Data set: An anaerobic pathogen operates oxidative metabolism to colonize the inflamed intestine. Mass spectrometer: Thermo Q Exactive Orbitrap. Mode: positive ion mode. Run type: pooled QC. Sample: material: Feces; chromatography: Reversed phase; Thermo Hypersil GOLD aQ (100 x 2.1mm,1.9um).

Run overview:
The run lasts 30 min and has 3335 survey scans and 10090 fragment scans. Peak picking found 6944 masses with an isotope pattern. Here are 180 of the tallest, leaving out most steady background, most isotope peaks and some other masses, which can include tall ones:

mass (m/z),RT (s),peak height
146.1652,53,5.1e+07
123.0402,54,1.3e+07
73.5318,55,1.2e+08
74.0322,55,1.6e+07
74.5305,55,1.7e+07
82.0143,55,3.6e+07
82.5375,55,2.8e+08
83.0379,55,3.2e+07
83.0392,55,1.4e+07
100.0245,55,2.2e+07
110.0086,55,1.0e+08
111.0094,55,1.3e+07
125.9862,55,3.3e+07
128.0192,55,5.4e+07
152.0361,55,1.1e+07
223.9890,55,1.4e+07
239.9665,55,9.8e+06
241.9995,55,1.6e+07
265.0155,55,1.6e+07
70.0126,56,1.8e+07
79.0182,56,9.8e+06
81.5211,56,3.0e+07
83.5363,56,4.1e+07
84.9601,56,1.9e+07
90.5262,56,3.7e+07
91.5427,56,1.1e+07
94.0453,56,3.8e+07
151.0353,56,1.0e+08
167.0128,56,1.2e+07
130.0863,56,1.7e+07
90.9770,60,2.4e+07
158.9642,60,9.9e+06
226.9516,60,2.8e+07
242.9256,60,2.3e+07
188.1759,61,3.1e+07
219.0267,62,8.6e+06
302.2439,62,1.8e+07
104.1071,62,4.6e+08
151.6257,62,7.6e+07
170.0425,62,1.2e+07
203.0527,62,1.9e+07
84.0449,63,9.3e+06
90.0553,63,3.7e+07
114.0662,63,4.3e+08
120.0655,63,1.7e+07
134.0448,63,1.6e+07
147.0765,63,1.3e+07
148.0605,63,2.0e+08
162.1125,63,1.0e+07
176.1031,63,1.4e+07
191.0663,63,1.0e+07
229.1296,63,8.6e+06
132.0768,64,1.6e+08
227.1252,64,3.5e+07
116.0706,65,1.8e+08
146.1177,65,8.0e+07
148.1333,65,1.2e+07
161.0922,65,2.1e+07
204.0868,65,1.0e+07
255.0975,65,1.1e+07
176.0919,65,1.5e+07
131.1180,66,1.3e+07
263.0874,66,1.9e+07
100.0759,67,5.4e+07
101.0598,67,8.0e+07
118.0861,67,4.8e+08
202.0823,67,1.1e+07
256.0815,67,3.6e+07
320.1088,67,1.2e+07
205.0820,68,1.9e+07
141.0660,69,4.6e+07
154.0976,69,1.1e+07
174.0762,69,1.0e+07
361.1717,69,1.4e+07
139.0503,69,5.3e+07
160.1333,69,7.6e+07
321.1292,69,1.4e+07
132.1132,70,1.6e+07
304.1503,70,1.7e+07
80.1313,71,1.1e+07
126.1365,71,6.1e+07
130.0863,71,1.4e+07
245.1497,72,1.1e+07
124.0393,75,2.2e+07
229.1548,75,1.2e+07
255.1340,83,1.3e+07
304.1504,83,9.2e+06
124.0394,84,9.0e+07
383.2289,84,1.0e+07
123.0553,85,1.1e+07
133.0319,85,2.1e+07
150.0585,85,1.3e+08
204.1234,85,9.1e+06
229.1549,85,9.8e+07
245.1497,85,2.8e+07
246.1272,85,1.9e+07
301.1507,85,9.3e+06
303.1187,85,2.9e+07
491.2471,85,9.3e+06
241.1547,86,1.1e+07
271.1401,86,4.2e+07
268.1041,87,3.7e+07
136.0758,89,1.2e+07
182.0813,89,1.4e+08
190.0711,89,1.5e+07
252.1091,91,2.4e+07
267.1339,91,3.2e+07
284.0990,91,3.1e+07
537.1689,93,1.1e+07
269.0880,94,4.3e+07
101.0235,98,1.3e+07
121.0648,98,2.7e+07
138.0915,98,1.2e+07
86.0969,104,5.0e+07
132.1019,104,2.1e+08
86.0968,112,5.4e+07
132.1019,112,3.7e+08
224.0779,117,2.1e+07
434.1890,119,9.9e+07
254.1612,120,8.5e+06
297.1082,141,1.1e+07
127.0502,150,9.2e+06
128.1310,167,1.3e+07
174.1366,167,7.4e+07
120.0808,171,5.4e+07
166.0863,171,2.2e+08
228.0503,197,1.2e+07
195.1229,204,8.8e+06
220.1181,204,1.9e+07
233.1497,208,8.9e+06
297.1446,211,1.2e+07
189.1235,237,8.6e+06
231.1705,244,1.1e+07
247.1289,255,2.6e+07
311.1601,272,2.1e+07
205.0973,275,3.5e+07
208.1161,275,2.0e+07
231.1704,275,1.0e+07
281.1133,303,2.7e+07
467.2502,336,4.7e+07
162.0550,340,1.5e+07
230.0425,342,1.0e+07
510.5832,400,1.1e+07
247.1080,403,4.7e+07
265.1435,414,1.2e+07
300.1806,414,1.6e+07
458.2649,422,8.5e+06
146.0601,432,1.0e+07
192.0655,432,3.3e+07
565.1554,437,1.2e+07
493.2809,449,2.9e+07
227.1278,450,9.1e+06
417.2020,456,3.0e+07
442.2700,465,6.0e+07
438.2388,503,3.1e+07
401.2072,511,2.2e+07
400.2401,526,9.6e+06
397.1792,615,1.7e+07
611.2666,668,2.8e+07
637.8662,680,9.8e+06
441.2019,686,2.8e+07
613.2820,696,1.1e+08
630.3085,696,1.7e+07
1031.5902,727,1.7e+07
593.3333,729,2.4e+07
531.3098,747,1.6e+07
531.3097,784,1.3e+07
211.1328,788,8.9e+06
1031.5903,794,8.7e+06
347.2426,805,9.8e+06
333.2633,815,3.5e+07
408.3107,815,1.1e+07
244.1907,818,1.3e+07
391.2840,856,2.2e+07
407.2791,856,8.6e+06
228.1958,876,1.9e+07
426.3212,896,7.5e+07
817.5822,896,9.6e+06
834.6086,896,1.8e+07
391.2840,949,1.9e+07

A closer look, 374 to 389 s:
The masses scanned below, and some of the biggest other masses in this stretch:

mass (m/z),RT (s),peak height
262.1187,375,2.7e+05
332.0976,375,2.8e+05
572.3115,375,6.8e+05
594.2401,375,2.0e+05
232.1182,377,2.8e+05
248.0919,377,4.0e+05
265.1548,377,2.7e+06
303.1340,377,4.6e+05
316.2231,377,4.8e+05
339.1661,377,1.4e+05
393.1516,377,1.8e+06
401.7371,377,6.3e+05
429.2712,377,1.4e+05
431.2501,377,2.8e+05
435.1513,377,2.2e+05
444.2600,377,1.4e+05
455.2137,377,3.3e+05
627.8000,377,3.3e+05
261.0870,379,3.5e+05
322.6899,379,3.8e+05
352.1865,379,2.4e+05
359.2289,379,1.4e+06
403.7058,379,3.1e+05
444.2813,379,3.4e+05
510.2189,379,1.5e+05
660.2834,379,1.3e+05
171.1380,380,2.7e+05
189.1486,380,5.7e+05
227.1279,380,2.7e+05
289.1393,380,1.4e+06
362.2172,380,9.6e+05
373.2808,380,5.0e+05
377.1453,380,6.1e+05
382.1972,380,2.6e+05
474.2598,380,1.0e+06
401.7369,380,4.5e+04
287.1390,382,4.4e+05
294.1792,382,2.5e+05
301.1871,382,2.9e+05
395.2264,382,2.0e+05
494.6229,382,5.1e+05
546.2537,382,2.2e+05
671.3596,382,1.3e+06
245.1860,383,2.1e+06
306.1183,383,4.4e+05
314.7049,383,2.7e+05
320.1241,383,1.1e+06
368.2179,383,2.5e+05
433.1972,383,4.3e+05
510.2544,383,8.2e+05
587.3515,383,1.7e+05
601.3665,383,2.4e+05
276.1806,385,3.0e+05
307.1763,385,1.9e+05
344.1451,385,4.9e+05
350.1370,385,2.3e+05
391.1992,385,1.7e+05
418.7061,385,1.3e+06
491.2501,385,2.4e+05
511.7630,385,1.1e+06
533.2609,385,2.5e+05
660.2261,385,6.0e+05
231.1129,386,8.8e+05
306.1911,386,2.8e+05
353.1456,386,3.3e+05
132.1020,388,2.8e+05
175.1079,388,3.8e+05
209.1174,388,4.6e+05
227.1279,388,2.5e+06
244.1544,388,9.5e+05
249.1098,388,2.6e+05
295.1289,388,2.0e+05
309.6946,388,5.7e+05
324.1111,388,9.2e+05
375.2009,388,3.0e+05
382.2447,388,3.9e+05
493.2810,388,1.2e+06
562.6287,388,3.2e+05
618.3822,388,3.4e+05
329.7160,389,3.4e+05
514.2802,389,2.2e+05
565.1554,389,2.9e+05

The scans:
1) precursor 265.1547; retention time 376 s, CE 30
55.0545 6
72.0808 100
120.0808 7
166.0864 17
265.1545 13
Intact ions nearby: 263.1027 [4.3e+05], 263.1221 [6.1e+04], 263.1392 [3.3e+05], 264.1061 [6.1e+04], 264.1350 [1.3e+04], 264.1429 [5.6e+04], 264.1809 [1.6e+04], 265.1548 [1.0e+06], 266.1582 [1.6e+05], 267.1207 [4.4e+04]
Tentatively Valylphenylalanine, CC(C)C(N)C(=O)NC(Cc1ccccc1)C(=O)O or a related isomer (C14H20N2O3, [M+H]+). (p = 0.63).
Peak assignments:
  55.0545 C4H7+
  72.0808 C4H10N+ (C10H11NO3 lost)
  120.0808 C8H10N+ (C6H11NO3 lost)
  166.0864 C9H12NO2+ (C5H9NO lost)
  265.1545 C14H21N2O3+ (precursor)

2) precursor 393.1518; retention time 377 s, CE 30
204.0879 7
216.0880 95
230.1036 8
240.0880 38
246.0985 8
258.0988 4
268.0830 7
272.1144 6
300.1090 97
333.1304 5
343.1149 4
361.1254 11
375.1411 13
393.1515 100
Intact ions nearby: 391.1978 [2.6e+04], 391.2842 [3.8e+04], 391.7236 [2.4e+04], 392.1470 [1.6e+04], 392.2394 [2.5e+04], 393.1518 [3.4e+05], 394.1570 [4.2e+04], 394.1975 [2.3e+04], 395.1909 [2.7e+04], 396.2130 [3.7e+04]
Tentatively COC(=O)NC(C(=O)OC)C(O)Cc1c(C)nc2n(C)c3nc[nH]c3c(=O)n12 (C16H20N6O6, [M+H]+). (p = 0.67). Class: Carboxylic acids and derivatives.
Possible structures for C16H20N6O6 [M+H]+ (probability):
  COC(=O)NC(C(=O)OC)C(O)Cc1c(C)nc2n(C)c3nc[nH]c3c(=O)n12: 67%
  COC(=O)NC(CC(O)c1c(C)nc2n(C)c3nc[nH]c3c(=O)n12)C(=O)OC (in silico): 3%
  other: 30%
Peak assignments:
  204.0879 C9H10N5O+ (C7H11NO5 lost)
  216.0880 C10H10N5O+ (C6H11NO5 lost)
  230.1036 C11H12N5O+ (C5H9NO5 lost)
  240.0880 C12H10N5O+ (C4H11NO5 lost)
  246.0985 C11H12N5O2+ (C5H9NO4 lost)
  268.0830 C13H10N5O2+
  272.1144 C13H14N5O2+ (C3H7NO4 lost)
  300.1090 C14H14N5O3+ (C2H7NO3 lost)
  333.1304 C14H17N6O4+ (C2H4O2 lost)
  361.1254 C15H17N6O5+ (CH4O lost)
  375.1411 C16H19N6O5+ (H2O lost)
  393.1515 C16H21N6O6+ (precursor)

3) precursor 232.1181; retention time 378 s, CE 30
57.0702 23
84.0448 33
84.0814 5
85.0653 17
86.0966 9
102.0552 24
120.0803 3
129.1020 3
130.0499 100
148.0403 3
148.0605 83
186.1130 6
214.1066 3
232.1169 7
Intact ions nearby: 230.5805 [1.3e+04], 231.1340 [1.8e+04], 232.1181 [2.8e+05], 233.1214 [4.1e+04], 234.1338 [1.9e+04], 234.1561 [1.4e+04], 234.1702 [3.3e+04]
Likely formula C10H17NO5 ([M+H]+, ion C10H18NO5+). (p = 0.99). Class: Carboxylic acids and derivatives.
Possible structures for C10H17NO5 [M+H]+ (probability):
  CC(C)CC(=O)NC(CCC(=O)O)C(=O)O: 32%
  Glu-C5:0, CCCCC(=O)NC(CCC(=O)O)C(=O)O (in silico): 3%
  other: 65%
Peak assignments:
  57.0702 C4H9+ (C6H9NO5 lost)
  84.0448 C4H6NO+ (C6H12O4 lost)
  84.0814 C5H10N+ (C5H8O5 lost)
  85.0653 C5H9O+ (C5H9NO4 lost)
  86.0966 C5H12N+ (C5H6O5 lost)
  102.0552 C4H8NO2+ (C6H10O3 lost)
  130.0499 C5H8NO3+ (C5H10O2 lost)
  148.0605 C5H10NO4+ (C5H8O lost)
  186.1130 C9H16NO3+ (CH2O2 lost)
  232.1169 C10H18NO5+ (precursor)

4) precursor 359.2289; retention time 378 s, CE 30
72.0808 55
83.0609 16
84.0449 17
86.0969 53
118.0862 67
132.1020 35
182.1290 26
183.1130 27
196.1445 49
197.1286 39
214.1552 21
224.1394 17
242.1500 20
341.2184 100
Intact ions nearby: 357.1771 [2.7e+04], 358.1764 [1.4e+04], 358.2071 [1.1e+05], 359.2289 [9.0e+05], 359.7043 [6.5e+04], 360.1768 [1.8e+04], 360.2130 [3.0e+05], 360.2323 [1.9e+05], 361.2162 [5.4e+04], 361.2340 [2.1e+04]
Tentatively Gln-Val-Leu, CC(C)CC(NC(=O)C(NC(=O)C(N)CCC(N)=O)C(C)C)C(=O)O or a related isomer (C16H30N4O5, [M+H]+). (p = 0.51).
Possible structures for C16H30N4O5 [M+H]+ (probability):
  Gln-Val-Leu, CC(C)CC(NC(=O)C(NC(=O)C(N)CCC(N)=O)C(C)C)C(=O)O: 33%
  Gln-Val-Ile, CCC(C)C(NC(=O)C(NC(=O)C(N)CCC(N)=O)C(C)C)C(=O)O: 12%
  other: 55%
Peak assignments:
  72.0808 C4H10N+
  83.0609 C4H7N2+
  84.0449 C4H6NO+
  86.0969 C5H12N+
  118.0862 C5H12NO2+
  132.1020 C6H14NO2+
  182.1290 C9H16N3O+ (C7H15NO4 lost)
  183.1130 C9H15N2O2+ (C7H16N2O3 lost)
  196.1445 C10H18N3O+ (C6H13NO4 lost)
  197.1286 C10H17N2O2+ (C6H14N2O3 lost)
  214.1552 C10H20N3O2+ (C6H11NO3 lost)
  224.1394 C11H18N3O2+ (C5H13NO3 lost)
  242.1500 C11H20N3O3+ (C5H11NO2 lost)
  341.2184 C16H29N4O4+ (H2O lost)

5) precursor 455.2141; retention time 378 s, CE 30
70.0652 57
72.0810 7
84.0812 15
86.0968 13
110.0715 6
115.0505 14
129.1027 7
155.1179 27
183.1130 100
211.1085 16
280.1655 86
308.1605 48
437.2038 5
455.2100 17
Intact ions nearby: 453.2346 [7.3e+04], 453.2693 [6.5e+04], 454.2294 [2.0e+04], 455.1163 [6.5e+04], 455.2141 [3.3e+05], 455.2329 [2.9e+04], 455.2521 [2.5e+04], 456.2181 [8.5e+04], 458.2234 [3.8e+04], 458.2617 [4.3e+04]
Best ion formula, uncertain: C20H31N4O8+. (p = 0.56).
Peak assignments:
  70.0652 C4H8N+
  72.0810 C4H10N+
  84.0812 C5H10N+
  86.0968 C5H12N+
  110.0715 C5H8N3+
  115.0505 C4H7N2O2+
  129.1027 C6H13N2O+
  155.1179 C8H15N2O+
  183.1130 C9H15N2O2+
  211.1085 C10H15N2O3+
  280.1655 C14H22N3O3+ (C6H9NO5 lost)
  308.1605 C15H22N3O4+ (C5H9NO4 lost)
  437.2038 C20H29N4O7+ (H2O lost)
  455.2100 C20H31N4O8+ (precursor)

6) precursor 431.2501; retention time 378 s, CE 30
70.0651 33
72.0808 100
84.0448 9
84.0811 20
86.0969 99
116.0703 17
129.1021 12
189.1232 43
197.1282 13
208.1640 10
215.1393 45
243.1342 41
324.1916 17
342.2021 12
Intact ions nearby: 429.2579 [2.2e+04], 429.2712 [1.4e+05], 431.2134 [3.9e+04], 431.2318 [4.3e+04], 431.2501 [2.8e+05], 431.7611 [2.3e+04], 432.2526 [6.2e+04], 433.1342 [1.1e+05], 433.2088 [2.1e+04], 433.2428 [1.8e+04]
Tentatively CCC(C)C(N)C(=O)NC(C)C(=O)NC(C(=O)NC(CCC(=O)O)C(=O)O)C(C)C or a related isomer (C19H34N4O7, [M+H]+). (p = 0.51).
Peak assignments:
  70.0651 C4H8N+
  72.0808 C4H10N+
  84.0448 C4H6NO+
  84.0811 C5H10N+
  86.0969 C5H12N+
  116.0703 C5H10NO2+
  129.1021 C6H13N2O+
  189.1232 C8H17N2O3+
  197.1282 C10H17N2O2+
  215.1393 C10H19N2O3+
  243.1342 C11H19N2O4+ (C8H16N2O3 lost)
  324.1916 C16H26N3O4+ (C3H9NO3 lost)
  342.2021 C16H28N3O5+ (C3H7NO2 lost)

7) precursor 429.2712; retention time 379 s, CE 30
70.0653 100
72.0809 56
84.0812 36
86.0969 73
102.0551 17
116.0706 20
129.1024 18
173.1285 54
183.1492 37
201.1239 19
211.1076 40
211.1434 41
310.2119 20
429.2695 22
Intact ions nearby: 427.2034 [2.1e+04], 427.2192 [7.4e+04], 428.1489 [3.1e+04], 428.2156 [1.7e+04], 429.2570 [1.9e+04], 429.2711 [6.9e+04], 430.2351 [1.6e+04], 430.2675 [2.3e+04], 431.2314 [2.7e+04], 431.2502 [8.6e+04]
Best ion formula, uncertain: C20H37N4O6+. (p = 0.59).
Peak assignments:
  70.0653 C4H8N+
  72.0809 C4H10N+
  84.0812 C5H10N+
  86.0969 C5H12N+
  102.0551 C4H8NO2+
  116.0706 C5H10NO2+
  129.1024 C6H13N2O+
  173.1285 C8H17N2O2+
  183.1492 C10H19N2O+
  201.1239 C9H17N2O3+
  211.1076 C10H15N2O3+
  211.1434 C11H19N2O2+
  310.2119 C16H28N3O3+ (C4H9NO3 lost)
  429.2695 C20H37N4O6+ (precursor)

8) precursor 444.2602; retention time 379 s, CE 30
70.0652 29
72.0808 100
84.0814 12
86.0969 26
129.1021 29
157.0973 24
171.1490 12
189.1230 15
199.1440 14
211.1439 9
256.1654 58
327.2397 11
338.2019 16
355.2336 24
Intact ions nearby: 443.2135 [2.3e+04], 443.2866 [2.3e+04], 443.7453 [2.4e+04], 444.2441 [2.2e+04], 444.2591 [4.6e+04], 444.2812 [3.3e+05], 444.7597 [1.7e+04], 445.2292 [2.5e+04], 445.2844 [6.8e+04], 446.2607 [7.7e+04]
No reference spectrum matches. Candidate ion formulas, none certain: C23H34N5O4+, score 0.18. Low-mass fragments fit 171.1490 C9H19N2O+, 157.0973 C7H13N2O2+, 129.1021 C6H13N2O+, 86.0969 C5H12N+, 84.0814 C5H10N+, 72.0808 C4H10N+, 70.0652 C4H8N+. The spectrum may be mixed.

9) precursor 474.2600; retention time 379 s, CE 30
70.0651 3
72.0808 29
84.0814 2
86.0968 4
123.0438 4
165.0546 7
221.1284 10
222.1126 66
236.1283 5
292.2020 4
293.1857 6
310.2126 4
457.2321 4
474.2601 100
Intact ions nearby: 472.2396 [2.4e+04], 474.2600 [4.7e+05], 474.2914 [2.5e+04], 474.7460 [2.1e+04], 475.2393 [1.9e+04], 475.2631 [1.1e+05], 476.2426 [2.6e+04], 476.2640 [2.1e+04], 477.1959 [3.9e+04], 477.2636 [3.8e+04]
Tentatively NCCCCN(CCCNC(=O)CCc1ccc(O)c(O)c1)C(=O)CCc1ccc(O)c(O)c1 or a related isomer (C25H35N3O6, [M+H]+). (p = 0.52).
Possible structures for C25H35N3O6 [M+H]+ (probability):
  NCCCCN(CCCNC(=O)CCc1ccc(O)c(O)c1)C(=O)CCc1ccc(O)c(O)c1: 31%
  Di-dihydrocaffeoyl spermidine, O=C(CCc1ccc(O)c(O)c1)NCCCCNCCCNC(=O)CCc1ccc(O)c(O)c1: 14%
  NCCCN(CCCCNC(=O)CCc1ccc(O)c(O)c1)C(=O)CCc1ccc(O)c(O)c1: 7%
  NCCCNCCCCN(C(=O)CCc1ccc(O)c(O)c1)C(=O)CCc1ccc(O)c(O)c1: 6%
  other: 42%
Peak assignments:
  70.0651 C4H8N+
  72.0808 C4H10N+
  86.0968 C5H12N+
  123.0438 C7H7O2+
  165.0546 C9H9O3+
  221.1284 C12H17N2O2+
  222.1126 C12H16NO3+
  236.1283 C13H18NO3+
  292.2020 C16H26N3O2+ (C9H10O4 lost)
  293.1857 C16H25N2O3+ (C9H11NO3 lost)
  310.2126 C16H28N3O3+ (C9H8O3 lost)
  457.2321 C25H33N2O6+ (NH3 lost)
  474.2601 C25H36N3O6+ (precursor)

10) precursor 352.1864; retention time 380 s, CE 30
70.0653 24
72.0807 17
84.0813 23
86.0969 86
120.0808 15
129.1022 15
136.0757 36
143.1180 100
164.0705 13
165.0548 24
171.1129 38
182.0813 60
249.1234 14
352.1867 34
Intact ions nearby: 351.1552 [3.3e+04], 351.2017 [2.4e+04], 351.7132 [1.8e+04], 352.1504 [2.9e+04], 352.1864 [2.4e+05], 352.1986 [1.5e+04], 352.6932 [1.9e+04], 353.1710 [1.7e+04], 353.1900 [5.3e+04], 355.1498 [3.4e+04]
Likely formula C17H25N3O5 ([M+H]+, ion C17H26N3O5+). (p = 0.96).
Possible structures for C17H25N3O5 [M+H]+ (probability):
  Gly-Leu-Tyr, CC(C)CC(NC(=O)CN)C(=O)NC(Cc1ccc(O)cc1)C(=O)O: 20%
  Gly-Ile-Tyr, CCC(C)C(NC(=O)CN)C(=O)NC(Cc1ccc(O)cc1)C(=O)O: 12%
  other: 68%
Peak assignments:
  70.0653 C4H8N+
  72.0807 C4H10N+
  84.0813 C5H10N+
  86.0969 C5H12N+
  120.0808 C8H10N+
  129.1022 C6H13N2O+
  136.0757 C8H10NO+
  143.1180 C7H15N2O+
  164.0705 C9H10NO2+ (C8H16N2O3 lost)
  165.0548 C9H9O3+ (C8H17N3O2 lost)
  171.1129 C8H15N2O2+ (C9H11NO3 lost)
  182.0813 C9H12NO3+ (C8H14N2O2 lost)
  249.1234 C13H17N2O3+ (C4H9NO2 lost)
  352.1867 C17H26N3O5+ (precursor)

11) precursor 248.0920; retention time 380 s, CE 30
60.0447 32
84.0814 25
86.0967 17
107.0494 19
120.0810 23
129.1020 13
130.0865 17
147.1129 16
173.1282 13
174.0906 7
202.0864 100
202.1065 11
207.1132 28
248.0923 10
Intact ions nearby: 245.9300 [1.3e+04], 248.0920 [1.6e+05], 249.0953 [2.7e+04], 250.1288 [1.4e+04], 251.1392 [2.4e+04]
Best ion formula, uncertain: C13H14NO4+. (p = 0.70).
Possible structures for C13H13NO4 [M+H]+ (probability):
  2-(1,3-dioxoisoindol-2-yl)-3-methylbutanoic acid, CC(C)C(C(=O)O)N1C(=O)c2ccccc2C1=O: 13%
  other: 87%
Peak assignments:
  60.0447 C2H6NO+ (C11H8O3 lost)
  84.0814 C5H10N+ (C8H4O4 lost)
  107.0494 C7H7O+ (C6H7NO3 lost)
  120.0810 C8H10N+ (C5H4O4 lost)
  174.0906 C11H12NO+ (C2H2O3 lost)
  202.0864 C12H12NO2+ (CH2O2 lost)
  248.0923 C13H14NO4+ (precursor)

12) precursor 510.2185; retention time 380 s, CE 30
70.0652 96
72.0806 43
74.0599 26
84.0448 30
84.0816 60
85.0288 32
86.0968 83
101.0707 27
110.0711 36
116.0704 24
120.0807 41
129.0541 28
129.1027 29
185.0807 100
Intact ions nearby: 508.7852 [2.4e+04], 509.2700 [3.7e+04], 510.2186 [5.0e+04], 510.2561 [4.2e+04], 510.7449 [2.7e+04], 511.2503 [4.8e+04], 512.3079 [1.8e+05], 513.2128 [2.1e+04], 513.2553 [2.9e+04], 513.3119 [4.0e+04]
Best ion formula, uncertain: C21H36NO13+. (p = 0.58) The spectrum may be mixed.
Peak assignments:
  85.0288 C4H5O2+
  129.0541 C6H9O3+
  185.0807 C9H13O4+

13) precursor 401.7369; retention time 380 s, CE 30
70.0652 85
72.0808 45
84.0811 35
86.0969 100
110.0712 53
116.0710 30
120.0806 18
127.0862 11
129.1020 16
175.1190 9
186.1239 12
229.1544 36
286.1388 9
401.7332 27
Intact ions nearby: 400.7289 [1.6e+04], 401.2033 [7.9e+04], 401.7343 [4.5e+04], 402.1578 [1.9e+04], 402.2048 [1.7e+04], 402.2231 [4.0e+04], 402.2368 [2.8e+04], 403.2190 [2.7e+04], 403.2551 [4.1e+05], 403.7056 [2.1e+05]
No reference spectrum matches. Formula: undetermined. Low-mass fragments fit 129.1020 C6H13N2O+, 120.0806 C8H10N+, 116.0710 C5H10NO2+, 110.0712 C5H8N3+, 86.0969 C5H12N+, 84.0811 C5H10N+, 72.0808 C4H10N+, 70.0652 C4H8N+. The spectrum may be mixed.

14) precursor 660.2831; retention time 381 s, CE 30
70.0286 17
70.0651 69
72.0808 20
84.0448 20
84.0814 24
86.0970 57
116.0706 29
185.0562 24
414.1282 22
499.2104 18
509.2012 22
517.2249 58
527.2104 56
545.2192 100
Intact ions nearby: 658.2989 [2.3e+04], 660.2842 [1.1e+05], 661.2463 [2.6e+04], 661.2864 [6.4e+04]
Likely formula C26H41N7O13 ([M+H]+, ion C26H42N7O13+). (p = 0.84).
Peak assignments:
  70.0286 C3H4NO+
  70.0651 C4H8N+
  72.0808 C4H10N+
  84.0448 C4H6NO+
  84.0814 C5H10N+
  86.0970 C5H12N+
  116.0706 C5H10NO2+
  414.1282 C17H22N2O10+•
  517.2249 C20H33N6O10+ (C6H9NO3 lost)
  527.2104 C21H31N6O10+ (C5H11NO3 lost)
  545.2192 C21H33N6O11+ (C5H9NO2 lost)

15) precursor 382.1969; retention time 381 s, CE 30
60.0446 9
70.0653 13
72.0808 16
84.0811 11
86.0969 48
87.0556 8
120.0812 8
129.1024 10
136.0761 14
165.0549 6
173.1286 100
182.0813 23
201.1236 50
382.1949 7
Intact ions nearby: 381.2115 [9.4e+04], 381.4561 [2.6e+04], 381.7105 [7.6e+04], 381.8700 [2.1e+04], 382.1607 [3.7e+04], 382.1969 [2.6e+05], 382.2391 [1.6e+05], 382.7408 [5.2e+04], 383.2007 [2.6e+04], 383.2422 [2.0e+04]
Likely formula C18H27N3O6 ([M+H]+, ion C18H28N3O6+). (p = 0.99) The spectrum may be mixed.
Peak assignments:
  60.0446 C2H6NO+
  70.0653 C4H8N+
  72.0808 C4H10N+
  84.0811 C5H10N+
  86.0969 C5H12N+
  87.0556 C3H7N2O+
  120.0812 C8H10N+
  129.1024 C6H13N2O+
  136.0761 C8H10NO+
  165.0549 C9H9O3+
  173.1286 C8H17N2O2+
  182.0813 C9H12NO3+
  201.1236 C9H17N2O3+ (C9H11NO3 lost)
  382.1949 C18H28N3O6+ (precursor)

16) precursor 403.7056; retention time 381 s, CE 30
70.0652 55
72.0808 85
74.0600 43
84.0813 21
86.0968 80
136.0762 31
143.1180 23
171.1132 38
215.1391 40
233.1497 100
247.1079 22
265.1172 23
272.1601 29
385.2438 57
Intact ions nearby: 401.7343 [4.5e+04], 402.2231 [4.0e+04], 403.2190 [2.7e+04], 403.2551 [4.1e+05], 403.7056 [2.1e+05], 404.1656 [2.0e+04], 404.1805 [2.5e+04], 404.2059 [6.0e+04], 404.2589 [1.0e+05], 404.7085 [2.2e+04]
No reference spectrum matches. Formula: undetermined. Low-mass fragments fit 171.1132 C8H15N2O2+, 143.1180 C7H15N2O+, 136.0762 C8H10NO+, 86.0968 C5H12N+, 84.0813 C5H10N+, 74.0600 C3H8NO+, 72.0808 C4H10N+, 70.0652 C4H8N+. The spectrum may be mixed.

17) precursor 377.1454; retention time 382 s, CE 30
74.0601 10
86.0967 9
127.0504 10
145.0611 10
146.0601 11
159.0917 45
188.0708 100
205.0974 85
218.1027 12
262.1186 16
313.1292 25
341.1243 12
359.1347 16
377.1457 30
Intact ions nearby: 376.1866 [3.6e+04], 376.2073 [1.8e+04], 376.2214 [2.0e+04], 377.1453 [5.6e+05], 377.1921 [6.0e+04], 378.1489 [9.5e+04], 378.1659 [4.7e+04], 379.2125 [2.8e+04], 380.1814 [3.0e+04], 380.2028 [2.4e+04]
[M+H]+ of C17H20N4O6; probably NC(CC(=O)O)C(=O)NCC(=O)NC(Cc1c[nH]c2ccccc12)C(=O)O or a near isomer. (p = 0.74).
Peak assignments:
  74.0601 C3H8NO+
  86.0967 C5H12N+
  127.0504 C5H7N2O2+
  145.0611 C5H9N2O3+
  146.0601 C9H8NO+
  159.0917 C10H11N2+
  188.0708 C11H10NO2+ (C6H11N3O4 lost)
  205.0974 C11H13N2O2+ (C6H8N2O4 lost)
  218.1027 C9H16NO5+ (C8H5N3O lost)
  262.1186 C13H16N3O3+ (C4H5NO3 lost)
  313.1292 C16H17N4O3+ (CH2O2 + H2O lost)
  341.1243 C17H17N4O4+ (2 H2O lost)
  359.1347 C17H19N4O5+ (H2O lost)
  377.1457 C17H21N4O6+ (precursor)

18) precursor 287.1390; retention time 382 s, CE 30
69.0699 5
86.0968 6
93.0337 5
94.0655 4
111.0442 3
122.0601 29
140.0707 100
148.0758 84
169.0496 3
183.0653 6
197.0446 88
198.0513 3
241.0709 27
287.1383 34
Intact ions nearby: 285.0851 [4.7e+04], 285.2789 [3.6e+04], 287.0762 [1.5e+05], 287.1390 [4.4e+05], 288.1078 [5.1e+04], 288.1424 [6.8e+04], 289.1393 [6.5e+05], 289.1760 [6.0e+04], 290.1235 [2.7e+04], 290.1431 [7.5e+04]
Best ion formula, uncertain: C16H19N2O3+. (p = 0.64).
Peak assignments:
  69.0699 C5H9+
  86.0968 C5H12N+
  93.0337 C6H5O+ (C10H14N2O2 lost)
  122.0601 C7H8NO+ (C9H11NO2 lost)
  140.0707 C7H10NO2+ (C9H9NO lost)
  148.0758 C9H10NO+ (C7H9NO2 lost)
  287.1383 C16H19N2O3+ (precursor)

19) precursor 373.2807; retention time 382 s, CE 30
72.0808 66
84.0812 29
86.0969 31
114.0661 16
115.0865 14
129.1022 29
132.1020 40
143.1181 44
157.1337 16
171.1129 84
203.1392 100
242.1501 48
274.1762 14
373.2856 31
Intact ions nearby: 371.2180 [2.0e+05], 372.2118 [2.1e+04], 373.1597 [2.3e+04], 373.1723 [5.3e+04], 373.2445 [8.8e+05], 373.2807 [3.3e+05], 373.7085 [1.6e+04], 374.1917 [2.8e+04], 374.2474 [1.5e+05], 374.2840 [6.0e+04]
Likely formula C18H36N4O4 ([M+H]+, ion C18H37N4O4+). (p = 0.90) The spectrum may be mixed.
Peak assignments:
  72.0808 C4H10N+
  84.0812 C5H10N+
  86.0969 C5H12N+
  114.0661 C4H8N3O+
  115.0865 C5H11N2O+
  129.1022 C6H13N2O+
  132.1020 C6H14NO2+
  143.1181 C7H15N2O+
  157.1337 C8H17N2O+
  171.1129 C8H15N2O2+
  203.1392 C9H19N2O3+ (C9H18N2O lost)
  242.1501 C11H20N3O3+ (C7H17NO lost)
  274.1762 C12H24N3O4+ (C6H13N lost)
  373.2856 C18H37N4O4+ (precursor)

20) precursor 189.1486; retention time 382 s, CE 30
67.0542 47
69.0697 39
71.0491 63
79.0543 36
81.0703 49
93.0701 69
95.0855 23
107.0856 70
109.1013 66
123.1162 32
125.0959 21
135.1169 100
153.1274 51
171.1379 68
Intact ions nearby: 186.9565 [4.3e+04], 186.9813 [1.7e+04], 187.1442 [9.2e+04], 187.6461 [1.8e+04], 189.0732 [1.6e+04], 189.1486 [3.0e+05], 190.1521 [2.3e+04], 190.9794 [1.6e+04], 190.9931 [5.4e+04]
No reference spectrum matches. Formula: undetermined. Losses from the precursor: H2O to 171.1379, 2 H2O to 153.1274, 3 H2O to 135.1169. Low-mass fragments fit 171.1379 C10H19O2+, 71.0491 C4H7O+, 69.0697 C5H9+.

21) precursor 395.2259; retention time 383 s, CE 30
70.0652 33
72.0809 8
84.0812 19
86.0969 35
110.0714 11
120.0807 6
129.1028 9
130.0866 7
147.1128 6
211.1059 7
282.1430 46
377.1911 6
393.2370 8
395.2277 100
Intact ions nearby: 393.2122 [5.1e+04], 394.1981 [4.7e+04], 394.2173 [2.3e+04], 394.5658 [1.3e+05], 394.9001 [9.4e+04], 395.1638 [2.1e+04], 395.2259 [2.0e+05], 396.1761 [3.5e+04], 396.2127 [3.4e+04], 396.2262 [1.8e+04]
Best ion formula, uncertain: C17H32N4NaO5+. (p = 0.69).
Peak assignments:
  70.0652 C4H8N+
  72.0809 C4H10N+
  84.0812 C5H10N+
  86.0969 C5H12N+
  110.0714 C5H8N3+
  120.0807 C8H10N+
  129.1028 C6H13N2O+
  130.0866 C6H12NO2+
  147.1128 C6H15N2O2+
  211.1059 C8H16N2NaO3+ (C9H16N2O2 lost)
  282.1430 C11H21N3NaO4+ (C6H11NO lost)
  395.2277 C17H32N4NaO5+ (precursor)

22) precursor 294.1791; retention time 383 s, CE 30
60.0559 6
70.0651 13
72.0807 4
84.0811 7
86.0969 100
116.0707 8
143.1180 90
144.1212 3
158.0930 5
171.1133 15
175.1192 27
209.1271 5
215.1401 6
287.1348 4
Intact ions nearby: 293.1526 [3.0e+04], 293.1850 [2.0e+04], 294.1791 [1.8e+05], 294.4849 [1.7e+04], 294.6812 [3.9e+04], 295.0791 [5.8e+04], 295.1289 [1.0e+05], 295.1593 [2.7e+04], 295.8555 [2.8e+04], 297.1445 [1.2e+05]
Best ion formula, uncertain: C15H24N3O3+. (p = 0.68).
Peak assignments:
  70.0651 C4H8N+
  72.0807 C4H10N+
  84.0811 C5H10N+
  86.0969 C5H12N+
  116.0707 C5H10NO2+ (C10H14N2O lost)
  143.1180 C7H15N2O+ (C8H9NO2 lost)
  158.0930 C6H12N3O2+ (C9H12O lost)
  171.1133 C8H15N2O2+ (C7H9NO lost)
  215.1401 C10H19N2O3+ (C5H5N lost)

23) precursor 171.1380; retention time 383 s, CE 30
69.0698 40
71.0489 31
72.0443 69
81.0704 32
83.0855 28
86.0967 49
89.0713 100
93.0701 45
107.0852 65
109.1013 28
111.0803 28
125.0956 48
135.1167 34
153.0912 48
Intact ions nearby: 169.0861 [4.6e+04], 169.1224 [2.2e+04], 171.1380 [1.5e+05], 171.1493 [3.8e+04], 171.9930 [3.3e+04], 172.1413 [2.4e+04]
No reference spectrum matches. Formula: undetermined. Losses from the precursor: 2 H2O to 135.1167, C2H6O to 125.0956. Low-mass fragments fit 111.0803 C7H11O+, 109.1013 C8H13+, 83.0855 C6H11+, 81.0704 C6H9+, 71.0489 C4H7O+, 69.0698 C5H9+.

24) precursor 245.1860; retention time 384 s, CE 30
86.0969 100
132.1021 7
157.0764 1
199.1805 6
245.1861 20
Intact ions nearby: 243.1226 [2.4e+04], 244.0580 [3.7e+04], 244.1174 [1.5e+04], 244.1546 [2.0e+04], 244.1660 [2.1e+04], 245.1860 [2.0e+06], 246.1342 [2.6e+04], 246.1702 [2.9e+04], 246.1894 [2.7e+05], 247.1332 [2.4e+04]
Tentatively Leucylleucine, CC(C)CC(N)C(=O)NC(CC(C)C)C(=O)O or a related isomer (C12H24N2O3, [M+H]+). (p = 0.67).
Possible structures for C12H24N2O3 [M+H]+ (probability):
  Leucylleucine, CC(C)CC(N)C(=O)NC(CC(C)C)C(=O)O: 27%
  H-Leu-Ile-OH, CCC(C)C(NC(=O)C(N)CC(C)C)C(=O)O: 7%
  H-Ile-Leu-OH, CCC(C)C(N)C(=O)NC(CC(C)C)C(=O)O: 4%
  other: 62%
Peak assignments:
  86.0969 C5H12N+ (C7H13NO3 lost)
  132.1021 C6H14NO2+ (C6H11NO lost)
  199.1805 C11H23N2O+ (CH2O2 lost)
  245.1861 C12H25N2O3+ (precursor)

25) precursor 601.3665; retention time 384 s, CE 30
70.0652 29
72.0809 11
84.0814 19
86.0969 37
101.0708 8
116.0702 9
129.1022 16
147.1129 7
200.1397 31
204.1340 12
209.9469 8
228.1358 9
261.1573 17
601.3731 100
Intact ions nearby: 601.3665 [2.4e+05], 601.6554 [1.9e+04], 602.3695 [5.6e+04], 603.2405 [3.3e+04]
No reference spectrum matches. Formula: undetermined. Low-mass fragments fit 147.1129 C6H15N2O2+, 129.1022 C6H13N2O+, 116.0702 C5H10NO2+, 101.0708 C4H9N2O+, 86.0969 C5H12N+, 84.0814 C5H10N+, 72.0809 C4H10N+, 70.0652 C4H8N+.

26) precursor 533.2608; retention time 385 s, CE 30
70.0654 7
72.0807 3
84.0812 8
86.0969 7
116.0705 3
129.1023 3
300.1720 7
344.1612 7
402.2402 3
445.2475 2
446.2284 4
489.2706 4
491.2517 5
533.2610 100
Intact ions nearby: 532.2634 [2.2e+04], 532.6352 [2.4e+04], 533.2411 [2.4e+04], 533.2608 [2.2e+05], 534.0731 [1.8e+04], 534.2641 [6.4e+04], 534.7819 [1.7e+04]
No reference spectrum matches. Candidate ion formulas, none certain: C26H37N4O8+, score 0.19. Losses from the precursor: C2H2O to 491.2517, CO2 to 489.2706. Low-mass fragments fit 129.1023 C6H13N2O+, 116.0705 C5H10NO2+, 86.0969 C5H12N+, 84.0812 C5H10N+, 72.0807 C4H10N+, 70.0654 C4H8N+.

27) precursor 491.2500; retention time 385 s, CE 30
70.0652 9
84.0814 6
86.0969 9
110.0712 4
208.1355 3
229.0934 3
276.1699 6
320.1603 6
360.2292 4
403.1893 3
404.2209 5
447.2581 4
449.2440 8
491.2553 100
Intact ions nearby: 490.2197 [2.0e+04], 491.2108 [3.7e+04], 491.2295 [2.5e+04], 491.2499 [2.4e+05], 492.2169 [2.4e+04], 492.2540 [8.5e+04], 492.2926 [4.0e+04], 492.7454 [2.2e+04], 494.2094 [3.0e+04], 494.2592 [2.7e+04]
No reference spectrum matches. Formula: undetermined. Low-mass fragments fit 110.0712 C5H8N3+, 86.0969 C5H12N+, 84.0814 C5H10N+, 70.0652 C4H8N+.

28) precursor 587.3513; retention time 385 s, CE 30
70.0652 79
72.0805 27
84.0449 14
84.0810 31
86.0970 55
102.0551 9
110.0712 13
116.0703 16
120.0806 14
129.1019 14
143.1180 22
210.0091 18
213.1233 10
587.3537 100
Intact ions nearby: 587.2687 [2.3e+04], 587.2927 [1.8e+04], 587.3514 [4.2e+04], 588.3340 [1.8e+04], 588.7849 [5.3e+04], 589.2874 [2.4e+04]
Best ion formula, uncertain: C25H47N8O8+. The call may need more than this one scan. (p = 0.66).
Peak assignments:
  70.0652 C4H8N+
  72.0805 C4H10N+
  84.0449 C4H6NO+
  84.0810 C5H10N+
  86.0970 C5H12N+
  102.0551 C4H8NO2+
  110.0712 C5H8N3+
  116.0703 C5H10NO2+
  120.0806 C8H10N+
  129.1019 C6H13N2O+
  143.1180 C7H15N2O+
  213.1233 C10H17N2O3+
  587.3537 C25H47N8O8+ (precursor)

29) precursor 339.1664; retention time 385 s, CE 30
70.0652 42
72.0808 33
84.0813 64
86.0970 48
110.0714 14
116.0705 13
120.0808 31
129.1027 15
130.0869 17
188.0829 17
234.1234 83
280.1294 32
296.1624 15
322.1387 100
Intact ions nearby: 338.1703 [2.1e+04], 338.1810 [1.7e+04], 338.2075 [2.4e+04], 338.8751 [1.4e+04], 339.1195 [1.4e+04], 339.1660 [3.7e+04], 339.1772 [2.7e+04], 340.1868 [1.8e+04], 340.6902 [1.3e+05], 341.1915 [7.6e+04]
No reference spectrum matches. Formula: undetermined. Low-mass fragments fit 130.0869 C6H12NO2+, 129.1027 C6H13N2O+, 120.0808 C8H10N+, 116.0705 C5H10NO2+, 110.0714 C5H8N3+, 86.0970 C5H12N+, 84.0813 C5H10N+, 72.0808 C4H10N+, 70.0652 C4H8N+. The spectrum may be mixed.

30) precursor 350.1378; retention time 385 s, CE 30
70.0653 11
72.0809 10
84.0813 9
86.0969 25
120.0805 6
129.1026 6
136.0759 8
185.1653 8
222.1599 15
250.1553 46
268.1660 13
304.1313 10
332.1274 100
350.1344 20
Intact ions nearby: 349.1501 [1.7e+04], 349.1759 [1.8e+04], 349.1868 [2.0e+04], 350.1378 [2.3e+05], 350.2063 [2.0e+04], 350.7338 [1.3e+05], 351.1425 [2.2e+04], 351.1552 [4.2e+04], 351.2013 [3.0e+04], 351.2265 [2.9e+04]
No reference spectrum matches. Candidate ion formulas, none certain: C13H24N3O6S+, score 0.83; C16H21ClN5O2+, score 0.12. The first would be C13H23N3O6S as [M+H]+. Under C13H24N3O6S+: assigned ions: 332.1274 C13H22N3O5S+, 268.1660 C13H22N3O3+, 250.1553 C13H20N3O2+, 222.1599 C12H20N3O+, 185.1653 C10H21N2O+, 136.0759 C8H10NO+, 129.1026 C6H13N2O+, 120.0805 C8H10N+, 86.0969 C5H12N+, 84.0813 C5H10N+, 72.0809 C4H10N+, 70.0653 C4H8N+. Losses from the precursor: H2O to 332.1274.

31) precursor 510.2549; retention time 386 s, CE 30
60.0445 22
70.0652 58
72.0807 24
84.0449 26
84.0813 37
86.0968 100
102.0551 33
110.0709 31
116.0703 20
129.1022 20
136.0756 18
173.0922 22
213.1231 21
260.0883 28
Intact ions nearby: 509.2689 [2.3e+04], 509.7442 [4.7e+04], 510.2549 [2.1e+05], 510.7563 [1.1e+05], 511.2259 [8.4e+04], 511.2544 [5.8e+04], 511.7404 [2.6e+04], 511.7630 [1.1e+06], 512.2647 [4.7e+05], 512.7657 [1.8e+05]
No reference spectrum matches. Candidate ion formulas, none certain: C23H36N5O8+, score 0.11. Low-mass fragments fit 173.0922 C7H13N2O3+, 136.0756 C8H10NO+, 129.1022 C6H13N2O+, 116.0703 C5H10NO2+, 110.0709 C5H8N3+, 102.0551 C4H8NO2+, 86.0968 C5H12N+, 84.0813 C5H10N+, 84.0449 C4H6NO+, 72.0807 C4H10N+, 70.0652 C4H8N+, 60.0445 C2H6NO+.

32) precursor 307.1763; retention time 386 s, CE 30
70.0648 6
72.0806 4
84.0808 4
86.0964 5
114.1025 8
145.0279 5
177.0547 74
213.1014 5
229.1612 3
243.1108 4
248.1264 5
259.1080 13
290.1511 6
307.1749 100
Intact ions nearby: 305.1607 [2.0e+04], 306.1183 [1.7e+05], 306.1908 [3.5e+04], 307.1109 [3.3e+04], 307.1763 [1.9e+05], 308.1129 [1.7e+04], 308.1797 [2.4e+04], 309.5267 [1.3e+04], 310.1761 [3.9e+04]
[M+H]+ of C15H22N4O3; probably Feruloyl agmatine, COc1cc(C=CC(=O)NCCCCNC(=N)N)ccc1O or a near isomer. (p = 0.89).
Possible structures for C15H22N4O3 [M+H]+ (probability):
  Feruloyl agmatine, COc1cc(C=CC(=O)NCCCCNC(=N)N)ccc1O: 43%
  other: 57%
Peak assignments:
  70.0648 C4H8N+
  72.0806 C4H10N+
  84.0808 C5H10N+
  86.0964 C5H12N+
  114.1025 C5H12N3+ (C10H11NO3 lost)
  145.0279 C9H5O2+ (C6H18N4O lost)
  177.0547 C10H9O3+ (C5H14N4 lost)
  213.1014 C13H13N2O+
  290.1511 C15H20N3O3+ (NH3 lost)
  307.1749 C15H23N4O3+ (precursor)

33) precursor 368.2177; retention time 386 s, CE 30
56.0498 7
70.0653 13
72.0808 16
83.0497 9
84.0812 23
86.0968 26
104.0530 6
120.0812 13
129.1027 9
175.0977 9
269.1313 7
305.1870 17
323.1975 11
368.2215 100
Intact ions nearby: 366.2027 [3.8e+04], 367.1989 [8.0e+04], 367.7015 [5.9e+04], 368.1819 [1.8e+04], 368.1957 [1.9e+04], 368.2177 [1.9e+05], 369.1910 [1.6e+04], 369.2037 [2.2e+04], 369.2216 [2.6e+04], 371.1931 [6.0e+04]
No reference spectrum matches. Candidate ion formulas, none certain: C18H30N3O5+, score 0.66. The first would be C18H29N3O5 as [M+H]+. Under C18H30N3O5+: peaks explained: 323.1975 C17H27N2O4+, 305.1870 C17H25N2O3+, 129.1027 C6H13N2O+, 120.0812 C8H10N+, 86.0968 C5H12N+, 84.0812 C5H10N+, 83.0497 C5H7O+, 72.0808 C4H10N+, 70.0653 C4H8N+, 56.0498 C3H6N+. Losses from the precursor: CH3NO to 323.1975.

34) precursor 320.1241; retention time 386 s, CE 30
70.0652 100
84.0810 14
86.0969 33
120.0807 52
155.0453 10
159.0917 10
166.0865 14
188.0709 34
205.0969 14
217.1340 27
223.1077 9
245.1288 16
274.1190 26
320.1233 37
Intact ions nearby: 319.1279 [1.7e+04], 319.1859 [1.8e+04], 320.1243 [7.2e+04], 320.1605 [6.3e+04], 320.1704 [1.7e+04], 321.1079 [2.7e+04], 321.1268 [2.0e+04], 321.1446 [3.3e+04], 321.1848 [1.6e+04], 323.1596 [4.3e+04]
Tentatively aspartyltryptophan, NC(CC(=O)O)C(=O)NC(Cc1c[nH]c2ccccc12)C(=O)O or a related isomer (C15H17N3O5, [M+H]+). (p = 0.50) Class: Carboxylic acids and derivatives. The spectrum may be mixed.
Possible structures for C15H17N3O5 [M+H]+ (probability):
  aspartyltryptophan, NC(CC(=O)O)C(=O)NC(Cc1c[nH]c2ccccc12)C(=O)O: 21%
  other: 79%
Peak assignments:
  70.0652 C4H8N+
  84.0810 C5H10N+
  86.0969 C5H12N+
  120.0807 C8H10N+
  155.0453 C6H7N2O3+ (C9H11NO2 lost)
  159.0917 C10H11N2+ (C5H7NO5 lost)
  166.0865 C9H12NO2+ (C6H6N2O3 lost)
  188.0709 C11H10NO2+ (C4H8N2O3 lost)
  205.0969 C11H13N2O2+ (C4H5NO3 lost)
  217.1340 C13H17N2O+ (C2HNO4 lost)
  223.1077 C11H15N2O3+ (C4H3NO2 lost)
  245.1288 C14H17N2O2+ (CHNO3 lost)
  274.1190 C14H16N3O3+ (CH2O2 lost)
  320.1233 C15H18N3O5+ (precursor)

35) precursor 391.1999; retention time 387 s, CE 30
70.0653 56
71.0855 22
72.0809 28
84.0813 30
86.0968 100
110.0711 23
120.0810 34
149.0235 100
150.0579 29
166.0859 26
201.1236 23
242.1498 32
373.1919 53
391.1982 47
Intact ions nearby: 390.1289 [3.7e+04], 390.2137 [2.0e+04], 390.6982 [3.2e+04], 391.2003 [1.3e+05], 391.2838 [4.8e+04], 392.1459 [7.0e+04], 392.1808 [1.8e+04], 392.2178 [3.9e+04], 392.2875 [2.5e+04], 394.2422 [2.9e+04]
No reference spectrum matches. Candidate ion formulas, none certain: C16H31N4O5S+, score 0.25. Low-mass fragments fit 120.0810 C8H10N+, 110.0711 C5H8N3+, 86.0968 C5H12N+, 84.0813 C5H10N+, 72.0809 C4H10N+, 71.0855 C5H11+, 70.0653 C4H8N+.

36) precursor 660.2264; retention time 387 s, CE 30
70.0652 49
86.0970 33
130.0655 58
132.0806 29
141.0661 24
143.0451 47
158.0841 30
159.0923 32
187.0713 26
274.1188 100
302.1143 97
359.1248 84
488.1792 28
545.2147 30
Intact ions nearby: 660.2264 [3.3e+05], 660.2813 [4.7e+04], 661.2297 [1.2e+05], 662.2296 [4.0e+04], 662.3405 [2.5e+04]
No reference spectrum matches. Candidate ion formulas, none certain: C28H34N7O12+, score 0.15. Low-mass fragments fit 159.0923 C10H11N2+, 143.0451 C5H7N2O3+, 141.0661 C6H9N2O2+, 132.0806 C9H10N+, 130.0655 C9H8N+, 86.0970 C5H12N+, 70.0652 C4H8N+.

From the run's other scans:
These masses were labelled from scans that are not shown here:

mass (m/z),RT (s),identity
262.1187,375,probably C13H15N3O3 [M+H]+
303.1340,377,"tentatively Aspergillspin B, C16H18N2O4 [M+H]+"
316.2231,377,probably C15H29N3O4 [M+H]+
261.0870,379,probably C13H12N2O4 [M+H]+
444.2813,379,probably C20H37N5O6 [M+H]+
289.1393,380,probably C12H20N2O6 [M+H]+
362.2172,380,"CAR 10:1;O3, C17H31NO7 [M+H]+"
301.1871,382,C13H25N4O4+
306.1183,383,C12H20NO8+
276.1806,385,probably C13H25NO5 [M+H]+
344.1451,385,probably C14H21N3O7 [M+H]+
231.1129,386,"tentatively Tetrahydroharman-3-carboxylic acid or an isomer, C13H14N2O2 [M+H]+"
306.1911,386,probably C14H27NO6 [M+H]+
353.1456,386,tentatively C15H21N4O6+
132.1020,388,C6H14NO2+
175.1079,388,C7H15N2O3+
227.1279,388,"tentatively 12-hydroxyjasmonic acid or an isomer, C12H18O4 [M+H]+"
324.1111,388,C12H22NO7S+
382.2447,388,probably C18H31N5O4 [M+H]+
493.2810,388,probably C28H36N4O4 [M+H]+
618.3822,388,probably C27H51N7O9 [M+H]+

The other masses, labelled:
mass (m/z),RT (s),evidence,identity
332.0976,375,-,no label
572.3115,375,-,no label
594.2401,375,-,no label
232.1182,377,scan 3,probably C10H17NO5 [M+H]+
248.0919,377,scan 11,tentatively C13H14NO4+
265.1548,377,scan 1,"tentatively Valylphenylalanine or an isomer, C14H20N2O3 [M+H]+"
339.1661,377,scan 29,no label
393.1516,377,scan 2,"tentatively COC(=O)NC(C(=O)OC)C(O)Cc1c(C)nc2n(C)c3nc[nH]c3c(=O)n12, C16H20N6O6 [M+H]+"
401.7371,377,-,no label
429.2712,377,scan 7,tentatively C20H37N4O6+
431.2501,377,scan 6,"tentatively CCC(C)C(N)C(=O)NC(C)C(=O)NC(C(=O)NC(CCC(=O)O)C(=O)O)C(C)C or an isomer, C19H34N4O7 [M+H]+"
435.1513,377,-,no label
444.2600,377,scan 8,no label
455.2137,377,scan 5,tentatively C20H31N4O8+
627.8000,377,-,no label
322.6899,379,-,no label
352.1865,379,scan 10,probably C17H25N3O5 [M+H]+
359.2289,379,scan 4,"tentatively Gln-Val-Leu or an isomer, C16H30N4O5 [M+H]+"
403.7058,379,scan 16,no label
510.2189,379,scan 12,tentatively C21H36NO13+ (the spectrum may be mixed)
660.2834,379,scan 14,probably C26H41N7O13 [M+H]+
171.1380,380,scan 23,no label
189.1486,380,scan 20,no label
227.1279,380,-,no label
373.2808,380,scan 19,probably C18H36N4O4 [M+H]+ (the spectrum may be mixed)
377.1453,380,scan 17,"likely NC(CC(=O)O)C(=O)NCC(=O)NC(Cc1c[nH]c2ccccc12)C(=O)O or an isomer, C17H20N4O6 [M+H]+"
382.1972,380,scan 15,probably C18H27N3O6 [M+H]+ (the spectrum may be mixed)
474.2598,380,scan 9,"tentatively NCCCCN(CCCNC(=O)CCc1ccc(O)c(O)c1)C(=O)CCc1ccc(O)c(O)c1 or an isomer, C25H35N3O6 [M+H]+"
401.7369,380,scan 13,no label
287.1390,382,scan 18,tentatively C16H19N2O3+
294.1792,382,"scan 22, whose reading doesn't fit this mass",no label
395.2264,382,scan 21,tentatively C17H32N4NaO5+
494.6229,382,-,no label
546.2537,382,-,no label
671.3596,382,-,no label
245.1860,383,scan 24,"tentatively Leucylleucine or an isomer, C12H24N2O3 [M+H]+"
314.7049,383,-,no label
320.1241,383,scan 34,"tentatively aspartyltryptophan or an isomer, C15H17N3O5 [M+H]+ (the spectrum may be mixed)"
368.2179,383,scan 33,no label
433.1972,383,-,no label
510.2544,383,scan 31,no label
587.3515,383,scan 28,tentatively C25H47N8O8+
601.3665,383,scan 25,no label
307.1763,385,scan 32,"likely Feruloyl agmatine or an isomer, C15H22N4O3 [M+H]+"
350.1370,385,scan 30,no label
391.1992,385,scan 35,no label
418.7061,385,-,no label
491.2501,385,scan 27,no label
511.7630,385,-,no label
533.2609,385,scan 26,no label
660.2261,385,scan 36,no label
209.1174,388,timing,probably [M+H-H2O]+ of the molecule that gives 227.1279 (tentatively 12-hydroxyjasmonic acid or an isomer)
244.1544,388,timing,probably [M+NH4]+ of the molecule that gives 227.1279 (tentatively 12-hydroxyjasmonic acid or an isomer)
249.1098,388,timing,probably [M+Na]+ of the molecule that gives 227.1279 (tentatively 12-hydroxyjasmonic acid or an isomer)
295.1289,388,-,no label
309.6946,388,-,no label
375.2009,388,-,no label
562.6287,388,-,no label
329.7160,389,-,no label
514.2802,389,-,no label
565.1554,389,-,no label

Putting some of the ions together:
- At 388 s, 4 masses probably come from one molecule, tentatively 12-hydroxyjasmonic acid or an isomer (C12H18O4): 227.1279 [M+H]+, 249.1098 [M+Na]+, 244.1544 [M+NH4]+ and 209.1174 [M+H-H2O]+.